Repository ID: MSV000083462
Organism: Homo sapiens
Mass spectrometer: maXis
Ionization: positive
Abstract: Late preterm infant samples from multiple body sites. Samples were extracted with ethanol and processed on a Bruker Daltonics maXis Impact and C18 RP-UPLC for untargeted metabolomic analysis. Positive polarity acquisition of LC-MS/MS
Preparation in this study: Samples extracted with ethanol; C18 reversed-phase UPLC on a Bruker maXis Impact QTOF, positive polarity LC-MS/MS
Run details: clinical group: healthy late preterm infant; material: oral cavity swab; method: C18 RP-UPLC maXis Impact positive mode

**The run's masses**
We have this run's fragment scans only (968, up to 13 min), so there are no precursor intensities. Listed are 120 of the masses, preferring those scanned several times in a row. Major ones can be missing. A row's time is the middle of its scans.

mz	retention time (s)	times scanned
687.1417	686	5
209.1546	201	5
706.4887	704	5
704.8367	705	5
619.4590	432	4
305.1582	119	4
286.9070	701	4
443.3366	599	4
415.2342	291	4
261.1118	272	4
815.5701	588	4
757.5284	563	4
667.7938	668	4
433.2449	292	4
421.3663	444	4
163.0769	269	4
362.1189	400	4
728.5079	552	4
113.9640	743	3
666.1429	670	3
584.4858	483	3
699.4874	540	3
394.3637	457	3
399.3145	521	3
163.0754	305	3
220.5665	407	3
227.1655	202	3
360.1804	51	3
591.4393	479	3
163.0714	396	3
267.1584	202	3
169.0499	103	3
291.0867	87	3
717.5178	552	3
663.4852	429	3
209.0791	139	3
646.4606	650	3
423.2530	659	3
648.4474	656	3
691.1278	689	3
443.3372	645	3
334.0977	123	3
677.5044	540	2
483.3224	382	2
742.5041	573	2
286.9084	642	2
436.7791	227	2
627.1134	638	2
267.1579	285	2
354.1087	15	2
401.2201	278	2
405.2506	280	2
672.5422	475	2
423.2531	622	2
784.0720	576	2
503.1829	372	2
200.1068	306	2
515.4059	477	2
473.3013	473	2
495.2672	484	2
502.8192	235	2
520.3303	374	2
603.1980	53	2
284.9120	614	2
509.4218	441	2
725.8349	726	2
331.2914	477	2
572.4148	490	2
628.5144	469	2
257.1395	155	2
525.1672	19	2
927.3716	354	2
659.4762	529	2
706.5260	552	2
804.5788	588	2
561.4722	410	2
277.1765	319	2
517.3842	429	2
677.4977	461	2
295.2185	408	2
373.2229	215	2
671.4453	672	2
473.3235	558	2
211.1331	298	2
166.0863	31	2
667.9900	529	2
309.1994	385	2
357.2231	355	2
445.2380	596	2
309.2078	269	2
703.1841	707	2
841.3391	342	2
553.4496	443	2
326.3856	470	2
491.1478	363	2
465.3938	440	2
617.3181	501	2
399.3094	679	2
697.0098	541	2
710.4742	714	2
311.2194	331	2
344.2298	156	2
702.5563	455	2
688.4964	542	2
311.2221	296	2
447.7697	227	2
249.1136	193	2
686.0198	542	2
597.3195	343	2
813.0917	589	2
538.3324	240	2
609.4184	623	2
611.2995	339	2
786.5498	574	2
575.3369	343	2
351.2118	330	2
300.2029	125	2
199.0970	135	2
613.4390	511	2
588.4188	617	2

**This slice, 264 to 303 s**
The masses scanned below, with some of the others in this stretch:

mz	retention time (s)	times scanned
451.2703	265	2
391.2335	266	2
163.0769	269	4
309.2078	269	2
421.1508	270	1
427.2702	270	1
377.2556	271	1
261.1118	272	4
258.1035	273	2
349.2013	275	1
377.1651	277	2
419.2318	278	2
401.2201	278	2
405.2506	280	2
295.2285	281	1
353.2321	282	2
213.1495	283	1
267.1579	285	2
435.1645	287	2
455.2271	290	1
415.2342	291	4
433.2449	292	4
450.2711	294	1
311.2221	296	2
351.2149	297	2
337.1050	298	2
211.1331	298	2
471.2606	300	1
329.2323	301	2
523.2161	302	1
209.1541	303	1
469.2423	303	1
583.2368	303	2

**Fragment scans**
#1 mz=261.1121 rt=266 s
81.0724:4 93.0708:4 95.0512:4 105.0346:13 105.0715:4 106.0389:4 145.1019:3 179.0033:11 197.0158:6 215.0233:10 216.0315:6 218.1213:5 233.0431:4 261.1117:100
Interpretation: Best ion formula, uncertain: C13H18NaO4+. This ion alone may not settle the call.

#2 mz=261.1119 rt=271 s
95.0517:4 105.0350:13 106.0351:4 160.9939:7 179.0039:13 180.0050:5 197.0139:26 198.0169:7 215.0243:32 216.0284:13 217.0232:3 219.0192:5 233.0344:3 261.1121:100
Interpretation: Best ion formula, uncertain: C13H18NaO4+. This ion alone may not settle the call.

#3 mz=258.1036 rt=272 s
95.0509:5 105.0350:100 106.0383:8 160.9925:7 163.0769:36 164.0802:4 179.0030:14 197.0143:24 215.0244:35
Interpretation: Likely calcium adduct ion: CaC10H20NO4+.

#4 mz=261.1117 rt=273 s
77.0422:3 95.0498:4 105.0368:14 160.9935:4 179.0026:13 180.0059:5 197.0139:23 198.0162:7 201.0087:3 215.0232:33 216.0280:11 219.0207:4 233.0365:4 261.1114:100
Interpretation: Best ion formula, uncertain: C13H18NaO4+. This ion alone may not settle the call.

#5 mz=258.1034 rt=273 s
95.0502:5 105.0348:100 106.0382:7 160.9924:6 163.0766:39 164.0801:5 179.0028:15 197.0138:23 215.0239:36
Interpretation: Likely calcium adduct ion: CaC10H20NO4+.

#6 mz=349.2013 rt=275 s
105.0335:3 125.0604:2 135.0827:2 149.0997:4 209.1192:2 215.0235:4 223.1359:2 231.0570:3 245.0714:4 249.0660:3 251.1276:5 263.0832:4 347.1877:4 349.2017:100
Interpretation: Best ion formula, uncertain: C20H29O5+.

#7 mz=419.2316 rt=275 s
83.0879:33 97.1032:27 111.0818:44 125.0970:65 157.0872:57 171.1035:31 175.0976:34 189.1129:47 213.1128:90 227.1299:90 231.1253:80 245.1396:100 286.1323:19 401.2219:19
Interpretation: Best ion formula, uncertain: C20H35O9+.
Peaks: m/z 401.2219 C20H33O8+ loss of H2O; m/z 245.1396 C12H21O5+ loss of C8H14O4; m/z 231.1253 C11H19O5+ loss of C9H16O4; m/z 227.1299 C12H19O4+ loss of C8H16O5; m/z 213.1128 C11H17O4+; m/z 189.1129 C9H17O4+; m/z 175.0976 C8H15O4+; m/z 171.1035 C9H15O3+; m/z 157.0872 C8H13O3+; m/z 125.0970 C8H13O+; m/z 111.0818 C7H11O+; m/z 97.1032 C7H13+; m/z 83.0879 C6H11+

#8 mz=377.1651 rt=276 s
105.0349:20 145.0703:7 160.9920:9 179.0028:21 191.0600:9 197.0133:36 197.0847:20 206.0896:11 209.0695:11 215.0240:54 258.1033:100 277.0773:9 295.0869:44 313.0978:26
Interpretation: Formula candidates: C18H25N4O3S+ 0.12.

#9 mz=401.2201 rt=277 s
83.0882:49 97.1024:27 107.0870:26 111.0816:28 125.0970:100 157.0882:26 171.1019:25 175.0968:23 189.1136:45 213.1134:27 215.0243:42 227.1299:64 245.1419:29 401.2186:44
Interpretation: Best ion formula, uncertain: C20H33O8+.
Peaks: m/z 401.2186 C20H33O8+ (precursor); m/z 245.1419 C12H21O5+ loss of C8H12O3; m/z 227.1299 C12H19O4+ loss of C8H14O4; m/z 213.1134 C11H17O4+ loss of C9H16O4; m/z 189.1136 C9H17O4+; m/z 175.0968 C8H15O4+; m/z 171.1019 C9H15O3+; m/z 157.0882 C8H13O3+; m/z 125.0970 C8H13O+; m/z 111.0816 C7H11O+; m/z 107.0870 C8H11+; m/z 97.1024 C7H13+

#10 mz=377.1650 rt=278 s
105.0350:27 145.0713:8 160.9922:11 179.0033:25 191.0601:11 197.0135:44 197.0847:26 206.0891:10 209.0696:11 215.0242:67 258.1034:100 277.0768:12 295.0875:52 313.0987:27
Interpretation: Formula candidates: C18H25N4O3S+ 0.15.

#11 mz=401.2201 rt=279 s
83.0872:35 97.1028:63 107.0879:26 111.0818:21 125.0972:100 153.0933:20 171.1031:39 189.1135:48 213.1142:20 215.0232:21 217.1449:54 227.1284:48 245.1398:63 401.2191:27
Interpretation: Best ion formula, uncertain: C20H33O8+.
Peaks: m/z 401.2191 C20H33O8+ (precursor); m/z 245.1398 C12H21O5+ loss of C8H12O3; m/z 227.1284 C12H19O4+ loss of C8H14O4; m/z 217.1449 C11H21O4+ loss of C9H12O4; m/z 213.1142 C11H17O4+ loss of C9H16O4; m/z 189.1135 C9H17O4+; m/z 171.1031 C9H15O3+; m/z 153.0933 C9H13O2+; m/z 125.0972 C8H13O+; m/z 111.0818 C7H11O+; m/z 107.0879 C8H11+; m/z 97.1028 C7H13+; m/z 83.0872 C6H11+

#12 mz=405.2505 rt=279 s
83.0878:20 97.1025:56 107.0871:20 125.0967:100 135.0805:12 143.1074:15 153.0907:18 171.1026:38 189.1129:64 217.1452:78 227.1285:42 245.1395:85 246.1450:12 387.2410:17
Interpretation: Best ion formula, uncertain: C20H37O8+.
Peaks: m/z 387.2410 C20H35O7+ loss of H2O; m/z 245.1395 C12H21O5+ loss of C8H16O3; m/z 227.1285 C12H19O4+ loss of C8H18O4; m/z 217.1452 C11H21O4+ loss of C9H16O4; m/z 189.1129 C9H17O4+; m/z 171.1026 C9H15O3+; m/z 153.0907 C9H13O2+; m/z 143.1074 C8H15O2+; m/z 135.0805 C9H11O+; m/z 125.0967 C8H13O+; m/z 107.0871 C8H11+; m/z 97.1025 C7H13+; m/z 83.0878 C6H11+

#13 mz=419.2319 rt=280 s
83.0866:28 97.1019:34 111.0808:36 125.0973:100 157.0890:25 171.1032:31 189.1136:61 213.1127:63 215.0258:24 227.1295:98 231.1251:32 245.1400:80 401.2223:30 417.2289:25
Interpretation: Best ion formula, uncertain: C20H35O9+.
Peaks: m/z 401.2223 C20H33O8+ loss of H2O; m/z 245.1400 C12H21O5+ loss of C8H14O4; m/z 231.1251 C11H19O5+ loss of C9H16O4; m/z 227.1295 C12H19O4+ loss of C8H16O5; m/z 213.1127 C11H17O4+; m/z 189.1136 C9H17O4+; m/z 171.1032 C9H15O3+; m/z 125.0973 C8H13O+; m/z 111.0808 C7H11O+; m/z 97.1019 C7H13+; m/z 83.0866 C6H11+

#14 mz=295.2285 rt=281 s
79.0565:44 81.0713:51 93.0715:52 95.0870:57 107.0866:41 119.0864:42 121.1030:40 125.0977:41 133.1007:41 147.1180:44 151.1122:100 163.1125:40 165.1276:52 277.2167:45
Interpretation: A weak lead: FA 18:3;O, C18H30O3, [M+H]+.
Peaks: m/z 277.2167 C18H29O2+ loss of H2O; m/z 165.1276 C11H17O+ loss of C7H14O2; m/z 163.1125 C11H15O+ loss of C7H16O2; m/z 151.1122 C10H15O+ loss of C8H16O2; m/z 147.1180 C11H15+ loss of C7H16O3; m/z 133.1007 C10H13+ loss of C8H18O3; m/z 125.0977 C8H13O+ loss of C10H18O2; m/z 121.1030 C9H13+ loss of C9H18O3; m/z 119.0864 C9H11+ loss of C9H20O3; m/z 107.0866 C8H11+ loss of C10H20O3; m/z 95.0870 C7H11+; m/z 93.0715 C7H9+; m/z 81.0713 C6H9+; m/z 79.0565 C6H7+

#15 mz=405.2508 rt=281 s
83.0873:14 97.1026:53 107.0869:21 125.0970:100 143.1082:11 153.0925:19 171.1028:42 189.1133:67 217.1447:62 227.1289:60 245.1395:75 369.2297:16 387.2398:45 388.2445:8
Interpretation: Best ion formula, uncertain: C20H37O8+.
Peaks: m/z 387.2398 C20H35O7+ loss of H2O; m/z 369.2297 C20H33O6+ loss of 2 H2O; m/z 245.1395 C12H21O5+ loss of C8H16O3; m/z 227.1289 C12H19O4+ loss of C8H18O4; m/z 217.1447 C11H21O4+ loss of C9H16O4; m/z 189.1133 C9H17O4+; m/z 171.1028 C9H15O3+; m/z 153.0925 C9H13O2+; m/z 143.1082 C8H15O2+; m/z 125.0970 C8H13O+; m/z 107.0869 C8H11+; m/z 97.1026 C7H13+; m/z 83.0873 C6H11+

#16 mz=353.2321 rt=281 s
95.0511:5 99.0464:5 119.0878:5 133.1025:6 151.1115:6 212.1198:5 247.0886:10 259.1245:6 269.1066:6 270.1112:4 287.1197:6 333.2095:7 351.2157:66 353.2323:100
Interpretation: Best ion formula, uncertain: C20H33O5+. This scan alone may not settle the call.

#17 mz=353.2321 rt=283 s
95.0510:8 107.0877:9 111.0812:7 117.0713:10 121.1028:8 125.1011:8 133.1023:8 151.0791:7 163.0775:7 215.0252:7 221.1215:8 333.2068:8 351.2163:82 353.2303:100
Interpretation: Best ion formula, uncertain: C20H33O5+.

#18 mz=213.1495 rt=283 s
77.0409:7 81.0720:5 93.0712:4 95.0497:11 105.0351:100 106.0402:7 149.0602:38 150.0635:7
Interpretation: The ion is C12H21O3+. This scan alone may not settle the call.
Peaks: m/z 105.0351 C7H5O+; m/z 95.0497 C6H7O+ loss of C6H14O2; m/z 93.0712 C7H9+ loss of C5H12O3; m/z 81.0720 C6H9+ loss of C6H12O3; m/z 77.0409 C6H5+

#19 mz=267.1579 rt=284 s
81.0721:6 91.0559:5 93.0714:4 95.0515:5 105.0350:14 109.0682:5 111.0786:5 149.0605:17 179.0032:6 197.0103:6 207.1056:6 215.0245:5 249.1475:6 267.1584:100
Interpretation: Best ion formula, uncertain: C15H23O4+.
Peaks: m/z 267.1584 C15H23O4+ (precursor); m/z 249.1475 C15H21O3+ loss of H2O; m/z 149.0605 C9H9O2+ loss of C6H14O2; m/z 105.0350 C7H5O+ loss of C8H18O3; m/z 95.0515 C6H7O+ loss of C9H16O3; m/z 93.0714 C7H9+ loss of C8H14O4; m/z 91.0559 C7H7+ loss of C8H16O4; m/z 81.0721 C6H9+ loss of C9H14O4

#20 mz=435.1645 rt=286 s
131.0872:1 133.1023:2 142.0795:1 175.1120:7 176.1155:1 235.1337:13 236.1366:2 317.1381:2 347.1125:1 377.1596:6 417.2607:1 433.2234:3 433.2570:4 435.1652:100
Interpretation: Best ion formula, uncertain: C20H28NaO9+.
Peaks: m/z 435.1652 C20H28NaO9+ (precursor); m/z 133.1023 C10H13+; m/z 131.0872 C10H11+

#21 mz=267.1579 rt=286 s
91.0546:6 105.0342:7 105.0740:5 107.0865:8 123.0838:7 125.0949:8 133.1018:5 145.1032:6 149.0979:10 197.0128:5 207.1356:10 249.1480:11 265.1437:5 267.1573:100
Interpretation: Best ion formula, uncertain: C15H23O4+.
Peaks: m/z 249.1480 C15H21O3+ loss of H2O; m/z 149.0979 C10H13O+ loss of C5H10O3; m/z 145.1032 C11H13+ loss of C4H10O4; m/z 133.1018 C10H13+ loss of C5H10O4; m/z 125.0949 C8H13O+ loss of C7H10O3; m/z 107.0865 C8H11+ loss of C7H12O4; m/z 105.0342 C7H5O+ loss of C8H18O3; m/z 91.0546 C7H7+ loss of C8H16O4
Ranked candidates for C15H22O4 [M+H]+: 13% CC1=COC2OC3(C)CCC4C(C)CCC1C24OO3; 4% Deoxyartemsinin, CC1C=CC2C(C)C(=O)OC3OC(C)(O)CCC1C32; 83% other

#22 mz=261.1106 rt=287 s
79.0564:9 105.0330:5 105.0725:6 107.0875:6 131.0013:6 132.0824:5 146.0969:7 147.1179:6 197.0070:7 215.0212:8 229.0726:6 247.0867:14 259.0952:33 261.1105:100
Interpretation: The ion is C13H18NaO4+. This ion alone may not settle the call.

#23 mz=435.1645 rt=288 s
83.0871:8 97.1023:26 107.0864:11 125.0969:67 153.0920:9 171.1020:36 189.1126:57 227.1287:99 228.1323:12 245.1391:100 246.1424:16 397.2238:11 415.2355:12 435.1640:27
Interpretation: Best ion formula, uncertain: C20H28NaO9+. This scan alone may not settle the call.
Peaks: m/z 435.1640 C20H28NaO9+ (precursor); m/z 189.1126 C9H17O4+; m/z 153.0920 C9H13O2+; m/z 125.0969 C8H13O+; m/z 107.0864 C8H11+; m/z 97.1023 C7H13+; m/z 83.0871 C6H11+

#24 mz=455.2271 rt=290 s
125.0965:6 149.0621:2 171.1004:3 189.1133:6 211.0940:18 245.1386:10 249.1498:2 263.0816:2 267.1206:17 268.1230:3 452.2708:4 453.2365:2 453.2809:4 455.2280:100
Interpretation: Best ion formula, uncertain: C21H36NaO9+.
Peaks: m/z 455.2280 C21H36NaO9+ (precursor); m/z 267.1206 C12H20NaO5+ loss of C9H16O4; m/z 211.0940 C9H16NaO4+; m/z 189.1133 C9H17O4+; m/z 171.1004 C7H16NaO3+; m/z 149.0621 C9H9O2+; m/z 125.0965 C8H13O+

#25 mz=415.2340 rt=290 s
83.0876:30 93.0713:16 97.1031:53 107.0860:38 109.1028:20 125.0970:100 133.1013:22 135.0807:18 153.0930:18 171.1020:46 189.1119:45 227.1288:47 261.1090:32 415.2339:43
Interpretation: Best ion formula, uncertain: C21H35O8+.
Peaks: m/z 415.2339 C21H35O8+ (precursor); m/z 227.1288 C12H19O4+ loss of C9H16O4; m/z 189.1119 C9H17O4+; m/z 171.1020 C9H15O3+; m/z 153.0930 C9H13O2+; m/z 135.0807 C9H11O+; m/z 133.1013 C10H13+; m/z 125.0970 C8H13O+; m/z 109.1028 C8H13+; m/z 107.0860 C8H11+; m/z 97.1031 C7H13+; m/z 93.0713 C7H9+; m/z 83.0876 C6H11+

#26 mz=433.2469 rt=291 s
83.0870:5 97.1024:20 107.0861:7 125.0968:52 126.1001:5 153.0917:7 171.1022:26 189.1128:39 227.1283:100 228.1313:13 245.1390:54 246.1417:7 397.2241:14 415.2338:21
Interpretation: Likely magnesium adduct ion: MgC18H39N3O5S+.

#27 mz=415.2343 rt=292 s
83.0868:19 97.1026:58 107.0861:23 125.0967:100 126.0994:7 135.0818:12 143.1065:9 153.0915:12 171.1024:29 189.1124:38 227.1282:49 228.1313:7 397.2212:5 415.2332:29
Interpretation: Best ion formula, uncertain: C21H35O8+.
Peaks: m/z 415.2332 C21H35O8+ (precursor); m/z 397.2212 C21H33O7+ loss of H2O; m/z 227.1282 C12H19O4+ loss of C9H16O4; m/z 189.1124 C9H17O4+; m/z 171.1024 C9H15O3+; m/z 153.0915 C9H13O2+; m/z 143.1065 C8H15O2+; m/z 135.0818 C9H11O+; m/z 125.0967 C8H13O+; m/z 107.0861 C8H11+; m/z 97.1026 C7H13+; m/z 83.0868 C6H11+

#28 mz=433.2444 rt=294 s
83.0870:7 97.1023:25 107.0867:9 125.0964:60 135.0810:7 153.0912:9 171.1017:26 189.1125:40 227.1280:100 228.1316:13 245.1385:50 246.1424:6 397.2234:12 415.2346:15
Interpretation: Best ion formula, uncertain: C21H37O9+.
Peaks: m/z 415.2346 C21H35O8+ loss of H2O; m/z 397.2234 C21H33O7+ loss of 2 H2O; m/z 245.1385 C12H21O5+ loss of C9H16O4; m/z 227.1280 C12H19O4+; m/z 189.1125 C9H17O4+; m/z 171.1017 C9H15O3+; m/z 153.0912 C9H13O2+; m/z 135.0810 C9H11O+; m/z 125.0964 C8H13O+; m/z 107.0867 C8H11+; m/z 97.1023 C7H13+; m/z 83.0870 C6H11+

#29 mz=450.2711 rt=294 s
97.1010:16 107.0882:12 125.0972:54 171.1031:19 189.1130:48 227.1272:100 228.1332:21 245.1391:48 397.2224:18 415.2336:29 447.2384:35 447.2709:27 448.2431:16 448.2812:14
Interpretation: Best ion formula, uncertain: C21H40NO9+.
Peaks: m/z 415.2336 C21H35O8+ loss of H2O + NH3; m/z 397.2224 C21H33O7+ loss of 2 H2O + NH3; m/z 245.1391 C12H21O5+; m/z 227.1272 C12H19O4+; m/z 189.1130 C9H17O4+; m/z 171.1031 C9H15O3+; m/z 125.0972 C8H13O+; m/z 97.1010 C7H13+

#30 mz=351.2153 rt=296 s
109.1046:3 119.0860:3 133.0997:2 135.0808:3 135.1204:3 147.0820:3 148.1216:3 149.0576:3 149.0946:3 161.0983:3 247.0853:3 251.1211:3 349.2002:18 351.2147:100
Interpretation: The ion is C20H31O5+. This scan alone may not settle the call.

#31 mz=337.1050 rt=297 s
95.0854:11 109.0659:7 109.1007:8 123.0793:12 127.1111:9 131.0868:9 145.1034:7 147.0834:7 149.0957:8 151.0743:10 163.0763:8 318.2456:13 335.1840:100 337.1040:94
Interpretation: Best ion formula, uncertain: C18H18NaO5+.

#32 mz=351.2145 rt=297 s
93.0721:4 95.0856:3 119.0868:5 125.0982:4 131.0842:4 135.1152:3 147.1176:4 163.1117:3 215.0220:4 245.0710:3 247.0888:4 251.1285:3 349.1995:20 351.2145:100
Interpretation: Best ion formula, uncertain: C20H31O5+. This scan alone may not settle the call.

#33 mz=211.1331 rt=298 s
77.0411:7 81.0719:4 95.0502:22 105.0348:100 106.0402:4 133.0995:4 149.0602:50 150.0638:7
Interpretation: Ion C12H19O3+, likely [M+H]+ of C12H18O3; structure open.
Peaks: m/z 149.0602 C9H9O2+; m/z 105.0348 C7H5O+; m/z 95.0502 C6H7O+ loss of C6H12O2; m/z 81.0719 C6H9+ loss of C6H10O3

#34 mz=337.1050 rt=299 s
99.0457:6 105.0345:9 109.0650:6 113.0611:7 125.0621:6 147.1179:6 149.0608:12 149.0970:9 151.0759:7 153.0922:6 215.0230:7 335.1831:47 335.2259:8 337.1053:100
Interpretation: Best ion formula, uncertain: C18H18NaO5+. This scan alone may not settle the call.
Peaks: m/z 337.1053 C18H18NaO5+ (precursor); m/z 153.0922 C9H13O2+ loss of C9H5NaO3; m/z 151.0759 C9H11O2+ loss of C9H7NaO3; m/z 149.0970 C10H13O+ loss of C8H5NaO4; m/z 149.0608 C9H9O2+ loss of C9H9NaO3; m/z 147.1179 C11H15+ loss of C7H3NaO5; m/z 125.0621 C7H9O2+; m/z 113.0611 C6H9O2+; m/z 109.0650 C7H9O+; m/z 105.0345 C7H5O+; m/z 99.0457 C5H7O2+

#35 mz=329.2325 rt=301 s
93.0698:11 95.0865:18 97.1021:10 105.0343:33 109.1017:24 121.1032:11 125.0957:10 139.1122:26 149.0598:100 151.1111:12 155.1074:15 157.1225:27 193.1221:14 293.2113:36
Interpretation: A weak lead: FA 18:2;O3, C18H32O5, [M+H]+.
Peaks: m/z 293.2113 C18H29O3+ loss of 2 H2O; m/z 157.1225 C9H17O2+ loss of C9H16O3; m/z 155.1074 C9H15O2+ loss of C9H18O3; m/z 151.1111 C10H15O+ loss of C8H18O4; m/z 149.0598 C9H9O2+; m/z 139.1122 C9H15O+ loss of C9H18O4; m/z 125.0957 C8H13O+; m/z 121.1032 C9H13+; m/z 109.1017 C8H13+; m/z 105.0343 C7H5O+; m/z 97.1021 C7H13+; m/z 95.0865 C7H11+; m/z 93.0698 C7H9+

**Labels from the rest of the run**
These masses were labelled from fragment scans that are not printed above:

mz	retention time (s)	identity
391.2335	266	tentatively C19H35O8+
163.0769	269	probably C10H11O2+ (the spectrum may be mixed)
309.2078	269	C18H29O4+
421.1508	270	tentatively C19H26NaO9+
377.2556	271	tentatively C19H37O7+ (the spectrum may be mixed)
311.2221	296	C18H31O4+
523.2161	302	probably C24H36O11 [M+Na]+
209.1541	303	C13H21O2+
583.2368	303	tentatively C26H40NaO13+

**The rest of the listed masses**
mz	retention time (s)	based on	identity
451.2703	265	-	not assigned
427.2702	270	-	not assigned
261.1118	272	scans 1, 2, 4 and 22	tentatively C13H18NaO4+
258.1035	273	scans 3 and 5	probably a calcium adduct ion
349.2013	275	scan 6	tentatively C20H29O5+
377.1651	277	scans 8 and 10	not assigned
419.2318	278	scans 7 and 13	tentatively C20H35O9+
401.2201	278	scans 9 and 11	tentatively C20H33O8+
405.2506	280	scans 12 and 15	tentatively C20H37O8+
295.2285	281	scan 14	tentatively FA 18:3;O, C18H30O3 [M+H]+
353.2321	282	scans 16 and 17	tentatively C20H33O5+
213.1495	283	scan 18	probably C12H21O3+
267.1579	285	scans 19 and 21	tentatively C15H23O4+
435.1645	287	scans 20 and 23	tentatively C20H28NaO9+
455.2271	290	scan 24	tentatively C21H36NaO9+
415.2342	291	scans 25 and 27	tentatively C21H35O8+
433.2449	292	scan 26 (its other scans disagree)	probably a magnesium adduct ion
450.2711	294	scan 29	tentatively C21H40NO9+
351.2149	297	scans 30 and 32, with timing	probably C20H31O5+, though it may just be [M+Na]+ of the molecule that gives 329.2323 (tentatively FA 18:2;O3)
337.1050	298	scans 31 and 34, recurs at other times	tentatively C18H18NaO5+ (perhaps background, or a peak's tail)
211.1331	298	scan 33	probably C12H18O3 [M+H]+
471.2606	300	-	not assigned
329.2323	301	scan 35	tentatively FA 18:2;O3, C18H32O5 [M+H]+
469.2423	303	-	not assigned